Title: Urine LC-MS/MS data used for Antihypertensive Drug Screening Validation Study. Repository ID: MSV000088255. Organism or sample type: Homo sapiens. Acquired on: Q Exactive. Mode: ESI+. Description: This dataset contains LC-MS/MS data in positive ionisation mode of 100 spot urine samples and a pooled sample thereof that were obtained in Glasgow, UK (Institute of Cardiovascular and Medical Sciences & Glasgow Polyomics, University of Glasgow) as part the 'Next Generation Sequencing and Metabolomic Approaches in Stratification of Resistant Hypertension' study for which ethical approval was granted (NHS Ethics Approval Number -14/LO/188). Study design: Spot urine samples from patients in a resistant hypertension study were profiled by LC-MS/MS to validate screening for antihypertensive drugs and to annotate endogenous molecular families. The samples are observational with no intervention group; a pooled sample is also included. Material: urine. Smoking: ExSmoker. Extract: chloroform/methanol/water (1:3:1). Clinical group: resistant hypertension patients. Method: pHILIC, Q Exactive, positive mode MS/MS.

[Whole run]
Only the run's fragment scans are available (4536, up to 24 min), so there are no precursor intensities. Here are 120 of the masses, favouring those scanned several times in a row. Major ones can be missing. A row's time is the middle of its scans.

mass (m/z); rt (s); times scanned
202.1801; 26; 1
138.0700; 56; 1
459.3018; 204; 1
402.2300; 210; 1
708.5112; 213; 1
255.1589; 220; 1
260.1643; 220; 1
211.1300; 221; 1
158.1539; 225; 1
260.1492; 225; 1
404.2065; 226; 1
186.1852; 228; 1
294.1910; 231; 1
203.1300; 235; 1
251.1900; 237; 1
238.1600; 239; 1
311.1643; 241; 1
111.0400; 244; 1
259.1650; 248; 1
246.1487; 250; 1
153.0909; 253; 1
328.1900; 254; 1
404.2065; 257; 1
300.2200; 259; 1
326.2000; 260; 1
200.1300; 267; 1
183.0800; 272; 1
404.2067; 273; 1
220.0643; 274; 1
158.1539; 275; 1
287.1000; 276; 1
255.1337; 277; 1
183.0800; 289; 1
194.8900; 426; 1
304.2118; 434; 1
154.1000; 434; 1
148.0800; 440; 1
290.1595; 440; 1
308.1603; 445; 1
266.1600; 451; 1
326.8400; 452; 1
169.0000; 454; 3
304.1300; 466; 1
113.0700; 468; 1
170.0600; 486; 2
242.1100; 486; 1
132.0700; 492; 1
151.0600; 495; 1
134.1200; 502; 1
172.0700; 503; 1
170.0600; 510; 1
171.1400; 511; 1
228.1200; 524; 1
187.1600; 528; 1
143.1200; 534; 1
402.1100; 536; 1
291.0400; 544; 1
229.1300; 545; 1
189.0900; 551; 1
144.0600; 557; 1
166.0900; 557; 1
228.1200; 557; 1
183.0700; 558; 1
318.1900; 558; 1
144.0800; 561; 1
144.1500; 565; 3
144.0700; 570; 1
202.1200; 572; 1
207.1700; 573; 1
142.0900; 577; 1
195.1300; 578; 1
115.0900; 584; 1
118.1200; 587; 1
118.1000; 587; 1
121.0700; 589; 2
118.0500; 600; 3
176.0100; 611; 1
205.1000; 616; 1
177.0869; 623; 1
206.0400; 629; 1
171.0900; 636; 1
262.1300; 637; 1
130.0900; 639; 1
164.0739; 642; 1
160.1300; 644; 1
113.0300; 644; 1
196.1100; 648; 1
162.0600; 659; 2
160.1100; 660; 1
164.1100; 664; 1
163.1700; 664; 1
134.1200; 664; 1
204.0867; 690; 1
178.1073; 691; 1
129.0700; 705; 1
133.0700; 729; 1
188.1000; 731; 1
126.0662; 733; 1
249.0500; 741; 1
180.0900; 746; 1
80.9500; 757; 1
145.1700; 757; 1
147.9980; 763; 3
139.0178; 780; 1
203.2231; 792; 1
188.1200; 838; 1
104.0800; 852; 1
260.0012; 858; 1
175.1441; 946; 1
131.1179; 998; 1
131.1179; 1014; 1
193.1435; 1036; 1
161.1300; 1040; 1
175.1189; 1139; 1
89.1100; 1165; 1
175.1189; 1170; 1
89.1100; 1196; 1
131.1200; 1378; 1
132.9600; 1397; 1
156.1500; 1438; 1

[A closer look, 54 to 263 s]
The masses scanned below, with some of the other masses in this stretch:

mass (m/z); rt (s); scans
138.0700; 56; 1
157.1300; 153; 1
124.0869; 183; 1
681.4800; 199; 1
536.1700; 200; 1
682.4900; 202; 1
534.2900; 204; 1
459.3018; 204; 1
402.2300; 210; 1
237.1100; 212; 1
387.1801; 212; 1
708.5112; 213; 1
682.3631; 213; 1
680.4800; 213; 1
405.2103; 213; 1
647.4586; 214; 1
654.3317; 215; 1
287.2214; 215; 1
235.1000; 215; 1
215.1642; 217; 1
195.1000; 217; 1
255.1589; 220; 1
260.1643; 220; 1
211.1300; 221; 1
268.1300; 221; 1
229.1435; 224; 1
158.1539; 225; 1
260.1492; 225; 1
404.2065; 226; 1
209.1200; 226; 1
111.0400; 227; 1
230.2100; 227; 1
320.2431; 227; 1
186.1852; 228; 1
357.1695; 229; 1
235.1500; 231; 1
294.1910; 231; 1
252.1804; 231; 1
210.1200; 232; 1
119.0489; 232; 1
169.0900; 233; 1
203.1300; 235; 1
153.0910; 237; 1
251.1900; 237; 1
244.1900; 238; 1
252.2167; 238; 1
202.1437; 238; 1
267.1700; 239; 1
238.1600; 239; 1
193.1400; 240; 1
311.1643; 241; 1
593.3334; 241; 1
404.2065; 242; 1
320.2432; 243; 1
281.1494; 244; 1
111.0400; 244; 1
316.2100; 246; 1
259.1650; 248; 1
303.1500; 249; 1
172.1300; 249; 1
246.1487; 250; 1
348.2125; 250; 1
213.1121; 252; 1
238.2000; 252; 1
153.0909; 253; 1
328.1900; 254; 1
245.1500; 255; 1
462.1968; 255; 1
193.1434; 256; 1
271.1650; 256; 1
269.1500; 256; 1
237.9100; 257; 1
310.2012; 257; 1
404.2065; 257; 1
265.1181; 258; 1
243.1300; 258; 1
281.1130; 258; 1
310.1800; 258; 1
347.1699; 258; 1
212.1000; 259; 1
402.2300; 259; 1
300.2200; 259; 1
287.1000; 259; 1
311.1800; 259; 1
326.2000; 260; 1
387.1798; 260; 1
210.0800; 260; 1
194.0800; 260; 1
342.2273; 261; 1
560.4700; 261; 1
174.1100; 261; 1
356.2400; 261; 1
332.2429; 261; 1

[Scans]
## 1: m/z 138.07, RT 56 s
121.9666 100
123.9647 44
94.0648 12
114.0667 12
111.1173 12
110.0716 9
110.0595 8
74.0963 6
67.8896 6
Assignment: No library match. Formula: undetermined.

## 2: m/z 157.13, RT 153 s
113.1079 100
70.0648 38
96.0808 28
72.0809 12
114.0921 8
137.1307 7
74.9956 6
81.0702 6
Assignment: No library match. Formula: undetermined.

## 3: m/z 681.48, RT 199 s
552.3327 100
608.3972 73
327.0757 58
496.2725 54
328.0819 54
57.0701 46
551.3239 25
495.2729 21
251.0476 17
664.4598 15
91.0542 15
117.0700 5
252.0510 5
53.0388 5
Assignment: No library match. Formula: undetermined. By mass alone: 117.0700 C9H9+, 91.0542 C7H7+, 57.0701 C4H9+.

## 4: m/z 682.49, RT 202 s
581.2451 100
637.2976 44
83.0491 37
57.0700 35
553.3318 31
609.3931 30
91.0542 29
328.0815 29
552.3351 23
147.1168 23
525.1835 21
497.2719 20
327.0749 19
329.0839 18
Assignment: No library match. Formula: undetermined. By mass alone: 147.1168 C11H15+, 91.0542 C7H7+, 83.0491 C5H7O+, 57.0700 C4H9+. Commonly read as 91.0542 (benzyl or tropylium), though other structures fit.

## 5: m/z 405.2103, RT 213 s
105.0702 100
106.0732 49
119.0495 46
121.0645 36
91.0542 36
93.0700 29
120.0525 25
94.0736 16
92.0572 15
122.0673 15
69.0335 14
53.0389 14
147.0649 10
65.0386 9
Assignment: Tentative composition C22H30NO6+. The selected precursor is its M+1 isotope peak. Confidence 0.53.

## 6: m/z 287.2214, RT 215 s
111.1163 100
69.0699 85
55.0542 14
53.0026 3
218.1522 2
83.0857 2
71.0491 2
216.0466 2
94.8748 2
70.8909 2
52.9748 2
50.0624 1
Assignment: Fragments: 111.1163 C8H15+, 83.0857 C6H11+, 71.0491 C4H7O+, 69.0699 C5H9+, 55.0542 C4H7+. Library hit: 2,2,4-Trimethyl-1,3-pentadienol diisobutyrate; C16H30O4; [M+H]+; CC(C)C(OC(=O)C(C)C)C(C)(C)COC(=O)C(C)C. No standard was run, so an isomer is possible. (Carboxylic acids and derivatives)

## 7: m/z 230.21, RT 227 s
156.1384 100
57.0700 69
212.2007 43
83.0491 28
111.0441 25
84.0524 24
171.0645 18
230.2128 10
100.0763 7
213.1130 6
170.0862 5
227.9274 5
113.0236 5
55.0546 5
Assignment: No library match. Formula: undetermined. By mass alone: 156.1384 C9H18NO+, 57.0700 C4H9+.

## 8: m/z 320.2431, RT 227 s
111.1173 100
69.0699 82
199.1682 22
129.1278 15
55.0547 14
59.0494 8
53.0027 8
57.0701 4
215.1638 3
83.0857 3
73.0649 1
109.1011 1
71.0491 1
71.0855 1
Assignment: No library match. Formula: undetermined. By mass alone: 129.1278 C8H17O+, 69.0699 C5H9+, 59.0494 C3H7O+, 55.0547 C4H7+.

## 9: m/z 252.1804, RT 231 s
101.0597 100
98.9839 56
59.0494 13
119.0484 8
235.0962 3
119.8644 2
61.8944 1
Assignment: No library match. Formula: undetermined. By mass alone: 59.0494 C3H7O+.

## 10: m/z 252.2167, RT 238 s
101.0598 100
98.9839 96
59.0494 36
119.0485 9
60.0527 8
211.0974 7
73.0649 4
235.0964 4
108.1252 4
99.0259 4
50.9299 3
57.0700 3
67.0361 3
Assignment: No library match. Formula: undetermined.

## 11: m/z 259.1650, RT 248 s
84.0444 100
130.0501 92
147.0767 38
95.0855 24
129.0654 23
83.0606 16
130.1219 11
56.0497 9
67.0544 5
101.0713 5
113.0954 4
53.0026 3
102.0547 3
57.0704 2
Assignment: Gln-C7:0, C12H22N2O4, [M+H]+, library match (level 2). SMILES CCCCCCC(=O)NC(CCC(N)=O)C(=O)O Isomers are not excluded.

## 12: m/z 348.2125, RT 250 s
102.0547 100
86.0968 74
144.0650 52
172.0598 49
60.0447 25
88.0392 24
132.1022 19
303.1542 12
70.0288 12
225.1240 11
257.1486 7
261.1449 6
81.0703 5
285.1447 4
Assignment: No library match. Formula: undetermined. By mass alone: 144.0650 C6H10NO3+, 102.0547 C4H8NO2+, 88.0392 C3H6NO2+, 86.0968 C5H12N+, 60.0447 C2H6NO+. Commonly read as 86.0968 (leucine or isoleucine immonium), though other structures fit.

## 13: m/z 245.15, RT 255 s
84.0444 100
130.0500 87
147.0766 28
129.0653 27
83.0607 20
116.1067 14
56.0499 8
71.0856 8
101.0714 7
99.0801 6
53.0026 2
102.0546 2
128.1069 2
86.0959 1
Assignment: Level 2: C11H20N2O4 | [M+H]+ | NC(=O)CCC(NC(=O)CCCCC)C(=O)O A positional isomer or stereoisomer could give the same spectrum.

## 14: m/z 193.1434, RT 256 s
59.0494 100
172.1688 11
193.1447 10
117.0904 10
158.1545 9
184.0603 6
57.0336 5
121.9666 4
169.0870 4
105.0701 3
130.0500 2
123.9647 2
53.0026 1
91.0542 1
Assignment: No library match. Formula: undetermined. By mass alone: 59.0494 C3H7O+.

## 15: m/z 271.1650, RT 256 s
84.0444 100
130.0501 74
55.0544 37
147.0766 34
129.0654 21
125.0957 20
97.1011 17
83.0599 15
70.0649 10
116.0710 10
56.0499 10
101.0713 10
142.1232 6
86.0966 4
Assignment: Fragments: 147.0766 C5H11N2O3+, 130.0501 C5H8NO3+, 129.0654 C5H9N2O2+, 125.0957 C8H13O+, 84.0444 C4H6NO+, 55.0544 C4H7+. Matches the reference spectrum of FA 8:1 amide of glutamine: C13H22N2O4, ion [M+H]+. Double-bond position and branching are not determined. Class: N-acyl amide.

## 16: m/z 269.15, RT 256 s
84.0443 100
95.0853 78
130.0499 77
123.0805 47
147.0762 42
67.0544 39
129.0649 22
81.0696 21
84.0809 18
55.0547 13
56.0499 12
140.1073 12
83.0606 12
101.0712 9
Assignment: Level 3: C13H20N2O4 | [M+H]+ | FA 8:2 amide of glutamine or isomer. Double-bond position and branching are not determined. Class: N-acyl amide.

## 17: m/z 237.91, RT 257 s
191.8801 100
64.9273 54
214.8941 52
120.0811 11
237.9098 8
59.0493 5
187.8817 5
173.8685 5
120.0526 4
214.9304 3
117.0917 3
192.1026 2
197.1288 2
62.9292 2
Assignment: Reads as inorganic or metal-containing ion. Confidence 0.80.

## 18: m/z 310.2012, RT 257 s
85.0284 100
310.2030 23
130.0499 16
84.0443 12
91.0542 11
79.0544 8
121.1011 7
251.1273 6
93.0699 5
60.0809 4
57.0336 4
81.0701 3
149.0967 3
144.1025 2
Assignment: Level 3: CAR 10:3 | C17H27NO4 | [M+H]+.

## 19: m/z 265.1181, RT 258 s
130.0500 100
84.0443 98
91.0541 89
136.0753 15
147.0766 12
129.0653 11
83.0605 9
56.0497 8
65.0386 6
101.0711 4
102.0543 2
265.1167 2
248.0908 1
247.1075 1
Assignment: Neutral formula C13H16N2O4 ([M+H]+); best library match Phenylacetylglutamine, SMILES NC(=O)CCC(NC(=O)Cc1ccccc1)C(=O)O. (Organic acids and derivatives / Carboxylic acids and derivatives)

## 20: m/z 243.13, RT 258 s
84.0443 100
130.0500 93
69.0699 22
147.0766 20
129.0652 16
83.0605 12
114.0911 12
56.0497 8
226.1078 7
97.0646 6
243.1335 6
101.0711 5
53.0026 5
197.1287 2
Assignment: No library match. Formula: undetermined. By mass alone: 147.0766 C5H11N2O3+, 114.0911 C6H12NO+, 101.0711 C4H9N2O+, 69.0699 C5H9+, 56.0497 C3H6N+.

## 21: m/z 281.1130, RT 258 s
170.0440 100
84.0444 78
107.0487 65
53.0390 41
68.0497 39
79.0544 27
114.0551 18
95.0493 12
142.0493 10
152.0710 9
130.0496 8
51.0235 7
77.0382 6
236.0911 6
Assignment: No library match. Formula: undetermined. By mass alone: 107.0487 C7H7O+, 84.0444 C4H6NO+, 79.0544 C6H7+, 68.0497 C4H6N+, 53.0390 C4H5+. Commonly read as 84.0444 (glutamate or glutamine fragment), though other structures fit.

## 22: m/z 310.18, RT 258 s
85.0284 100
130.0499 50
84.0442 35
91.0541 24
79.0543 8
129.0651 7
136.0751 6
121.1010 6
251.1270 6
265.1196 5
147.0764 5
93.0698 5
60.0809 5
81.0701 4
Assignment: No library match. Formula: undetermined. By mass alone: 121.1010 C9H13+, 91.0541 C7H7+, 85.0284 C4H5O2+, 84.0442 C4H6NO+, 79.0543 C6H7+. Commonly read as 91.0541 (benzyl or tropylium), 85.0284 (the acylcarnitine marker), 84.0442 (glutamate or glutamine fragment), though other structures fit.

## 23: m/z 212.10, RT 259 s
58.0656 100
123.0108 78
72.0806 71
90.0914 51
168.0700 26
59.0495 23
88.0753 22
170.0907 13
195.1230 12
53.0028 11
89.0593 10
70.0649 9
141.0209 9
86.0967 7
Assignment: Tentative composition C11H15O4+. The selected precursor is its M+1 isotope peak.

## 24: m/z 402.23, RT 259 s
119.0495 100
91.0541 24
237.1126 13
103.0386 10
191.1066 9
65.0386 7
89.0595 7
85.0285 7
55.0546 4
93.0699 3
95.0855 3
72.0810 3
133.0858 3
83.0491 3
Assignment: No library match. Formula: undetermined. By mass alone: 103.0386 C4H7O3+, 91.0541 C7H7+, 89.0595 C4H9O2+, 85.0285 C4H5O2+, 65.0386 C5H5+. Commonly read as 91.0541 (benzyl or tropylium), though other structures fit.

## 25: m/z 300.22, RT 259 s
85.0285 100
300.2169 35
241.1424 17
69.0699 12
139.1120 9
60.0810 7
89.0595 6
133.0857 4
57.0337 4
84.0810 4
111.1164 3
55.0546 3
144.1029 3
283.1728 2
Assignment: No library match. Formula: undetermined. By mass alone: 89.0595 C4H9O2+, 85.0285 C4H5O2+, 69.0699 C5H9+, 60.0810 C3H10N+. Commonly read as 85.0285 (the acylcarnitine marker), though other structures fit.

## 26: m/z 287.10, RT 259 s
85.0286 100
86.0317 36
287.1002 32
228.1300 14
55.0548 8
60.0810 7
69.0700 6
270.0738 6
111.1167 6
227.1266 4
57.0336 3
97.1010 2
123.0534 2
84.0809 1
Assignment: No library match. Formula: undetermined. By mass alone: 85.0286 C4H5O2+, 69.0700 C5H9+, 60.0810 C3H10N+. Commonly read as 85.0286 (the acylcarnitine marker), though other structures fit.

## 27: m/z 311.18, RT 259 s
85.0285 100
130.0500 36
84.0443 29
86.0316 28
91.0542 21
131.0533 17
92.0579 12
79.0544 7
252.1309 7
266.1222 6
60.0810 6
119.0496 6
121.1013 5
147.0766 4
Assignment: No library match. Formula: undetermined. By mass alone: 91.0542 C7H7+, 85.0285 C4H5O2+, 84.0443 C4H6NO+, 79.0544 C6H7+, 60.0810 C3H10N+. Commonly read as 91.0542 (benzyl or tropylium), 85.0285 (the acylcarnitine marker), 84.0443 (glutamate or glutamine fragment), though other structures fit.

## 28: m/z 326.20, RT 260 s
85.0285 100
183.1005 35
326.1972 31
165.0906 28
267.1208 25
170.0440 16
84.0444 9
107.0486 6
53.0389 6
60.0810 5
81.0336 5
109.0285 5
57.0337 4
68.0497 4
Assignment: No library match. Formula: undetermined. By mass alone: 107.0486 C7H7O+, 85.0285 C4H5O2+, 84.0444 C4H6NO+, 60.0810 C3H10N+, 53.0389 C4H5+. Commonly read as 85.0285 (the acylcarnitine marker), though other structures fit.

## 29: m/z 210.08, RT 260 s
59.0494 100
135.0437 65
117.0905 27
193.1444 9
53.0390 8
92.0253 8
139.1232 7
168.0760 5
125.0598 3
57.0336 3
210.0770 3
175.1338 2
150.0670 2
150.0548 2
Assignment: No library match. Formula: undetermined. By mass alone: 59.0494 C3H7O+, 53.0390 C4H5+.

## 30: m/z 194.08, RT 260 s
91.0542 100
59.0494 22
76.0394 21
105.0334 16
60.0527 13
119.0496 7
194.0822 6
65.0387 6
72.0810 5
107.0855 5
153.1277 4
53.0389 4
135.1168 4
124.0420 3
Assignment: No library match. Formula: undetermined. By mass alone: 91.0542 C7H7+, 76.0394 C2H6NO2+, 65.0387 C5H5+, 59.0494 C3H7O+. Commonly read as 91.0542 (benzyl or tropylium), though other structures fit.

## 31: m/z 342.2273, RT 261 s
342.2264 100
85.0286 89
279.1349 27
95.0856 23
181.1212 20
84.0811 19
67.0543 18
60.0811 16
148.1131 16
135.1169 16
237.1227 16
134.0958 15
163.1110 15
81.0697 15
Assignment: [M+H]+ of CAR 11:2;O, C18H31NO5 (rule-based lipid annotation). The places of the oxygens and of any double bond are not determined.

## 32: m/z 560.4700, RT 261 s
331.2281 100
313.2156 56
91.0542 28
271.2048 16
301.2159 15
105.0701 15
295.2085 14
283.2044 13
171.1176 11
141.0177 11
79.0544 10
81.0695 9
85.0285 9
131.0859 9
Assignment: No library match. Formula: undetermined. By mass alone: 105.0701 C8H9+, 91.0542 C7H7+, 85.0285 C4H5O2+, 81.0695 C6H9+, 79.0544 C6H7+. Commonly read as 91.0542 (benzyl or tropylium), though other structures fit.

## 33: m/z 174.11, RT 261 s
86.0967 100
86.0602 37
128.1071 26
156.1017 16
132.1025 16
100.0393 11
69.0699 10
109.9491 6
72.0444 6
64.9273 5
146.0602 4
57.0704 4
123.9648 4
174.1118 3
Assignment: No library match. Formula: undetermined. By mass alone: 100.0393 C4H6NO2+.

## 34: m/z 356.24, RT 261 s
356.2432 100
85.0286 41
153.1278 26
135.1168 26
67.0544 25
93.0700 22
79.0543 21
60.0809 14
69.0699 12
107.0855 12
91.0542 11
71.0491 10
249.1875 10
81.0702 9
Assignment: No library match. Formula: undetermined. By mass alone: 153.1278 C10H17O+, 135.1168 C10H15+, 93.0700 C7H9+, 85.0286 C4H5O2+, 67.0544 C5H7+. Commonly read as 85.0286 (the acylcarnitine marker), though other structures fit.

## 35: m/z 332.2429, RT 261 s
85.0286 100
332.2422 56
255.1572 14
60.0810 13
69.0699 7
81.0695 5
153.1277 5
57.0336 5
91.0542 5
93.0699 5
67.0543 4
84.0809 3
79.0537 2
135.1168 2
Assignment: Assigned product ions: 85.0286 C4H5O2+, 69.0699 C5H9+, 60.0810 C3H10N+. Fragments are those of a acylcarnitine. Mass fits CAR 10:0;O, C17H33NO5, as [M+H]+.

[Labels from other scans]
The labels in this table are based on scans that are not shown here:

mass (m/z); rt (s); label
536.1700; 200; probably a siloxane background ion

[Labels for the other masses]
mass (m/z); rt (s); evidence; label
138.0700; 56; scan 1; unlabelled
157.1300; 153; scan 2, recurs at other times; unlabelled (perhaps background, or a peak's tail)
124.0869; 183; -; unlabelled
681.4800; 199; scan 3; unlabelled
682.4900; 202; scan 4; unlabelled
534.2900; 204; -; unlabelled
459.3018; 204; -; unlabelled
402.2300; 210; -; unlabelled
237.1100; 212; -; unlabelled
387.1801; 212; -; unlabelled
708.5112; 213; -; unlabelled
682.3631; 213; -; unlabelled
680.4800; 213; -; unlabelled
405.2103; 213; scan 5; perhaps an isotope peak of C22H30NO6+
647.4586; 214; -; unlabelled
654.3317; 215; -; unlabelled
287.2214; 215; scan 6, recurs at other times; putatively 2,2,4-Trimethyl-1,3-pentadienol diisobutyrate, C16H30O4 [M+H]+, usually a lab contaminant (perhaps background, or a peak's tail)
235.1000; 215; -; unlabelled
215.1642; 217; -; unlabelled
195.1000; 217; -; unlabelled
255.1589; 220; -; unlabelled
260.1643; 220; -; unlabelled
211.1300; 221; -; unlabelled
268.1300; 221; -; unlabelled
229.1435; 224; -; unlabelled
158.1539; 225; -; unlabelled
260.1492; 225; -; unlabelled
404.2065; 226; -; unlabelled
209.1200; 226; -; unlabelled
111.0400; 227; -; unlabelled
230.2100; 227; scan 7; unlabelled
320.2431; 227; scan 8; unlabelled
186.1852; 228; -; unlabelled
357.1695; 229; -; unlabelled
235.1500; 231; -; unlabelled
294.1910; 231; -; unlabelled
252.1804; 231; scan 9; unlabelled
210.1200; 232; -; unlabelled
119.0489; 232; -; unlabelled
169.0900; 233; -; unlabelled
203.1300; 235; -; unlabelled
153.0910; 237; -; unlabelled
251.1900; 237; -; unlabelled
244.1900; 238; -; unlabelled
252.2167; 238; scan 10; unlabelled
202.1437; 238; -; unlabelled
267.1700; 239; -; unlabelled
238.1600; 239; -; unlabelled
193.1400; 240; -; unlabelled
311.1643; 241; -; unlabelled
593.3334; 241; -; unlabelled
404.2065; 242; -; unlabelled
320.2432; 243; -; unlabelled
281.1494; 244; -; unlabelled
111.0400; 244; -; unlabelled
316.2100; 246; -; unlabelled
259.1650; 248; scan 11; putatively Gln-C7:0, C12H22N2O4 [M+H]+
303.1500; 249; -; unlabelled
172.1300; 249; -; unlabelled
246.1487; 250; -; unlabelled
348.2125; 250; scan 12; unlabelled
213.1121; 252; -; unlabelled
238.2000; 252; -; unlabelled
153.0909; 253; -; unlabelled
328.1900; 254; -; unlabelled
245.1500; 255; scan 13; putatively CCCCCC(=O)NC(CCC(N)=O)C(=O)O, C11H20N2O4 [M+H]+
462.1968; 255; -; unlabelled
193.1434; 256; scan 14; unlabelled
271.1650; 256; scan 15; putatively FA 8:1 amide of glutamine, C13H22N2O4 [M+H]+
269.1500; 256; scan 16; tentatively FA 8:2 amide of glutamine or an isomer, C13H20N2O4 [M+H]+
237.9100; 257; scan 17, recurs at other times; probably an inorganic or metal-containing ion (perhaps background, or a peak's tail)
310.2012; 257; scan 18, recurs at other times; CAR 10:3, C17H27NO4 [M+H]+ (perhaps background, or a peak's tail)
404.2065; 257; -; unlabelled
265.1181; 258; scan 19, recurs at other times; putatively Phenylacetylglutamine, C13H16N2O4 [M+H]+ (perhaps background, or a peak's tail)
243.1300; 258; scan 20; unlabelled
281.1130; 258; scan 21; unlabelled
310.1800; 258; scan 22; unlabelled
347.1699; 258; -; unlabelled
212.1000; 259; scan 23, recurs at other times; perhaps an isotope peak of C11H15O4+ (perhaps background, or a peak's tail)
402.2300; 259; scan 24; unlabelled
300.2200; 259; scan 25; unlabelled
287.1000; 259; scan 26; unlabelled
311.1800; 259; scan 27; unlabelled
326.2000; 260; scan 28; unlabelled
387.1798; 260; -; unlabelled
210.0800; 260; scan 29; unlabelled
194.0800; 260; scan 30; unlabelled
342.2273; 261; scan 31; CAR 11:2;O, C18H31NO5 [M+H]+
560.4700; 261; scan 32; unlabelled
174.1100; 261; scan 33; unlabelled
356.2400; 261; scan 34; unlabelled
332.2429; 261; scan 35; CAR 10:0;O, C17H33NO5 [M+H]+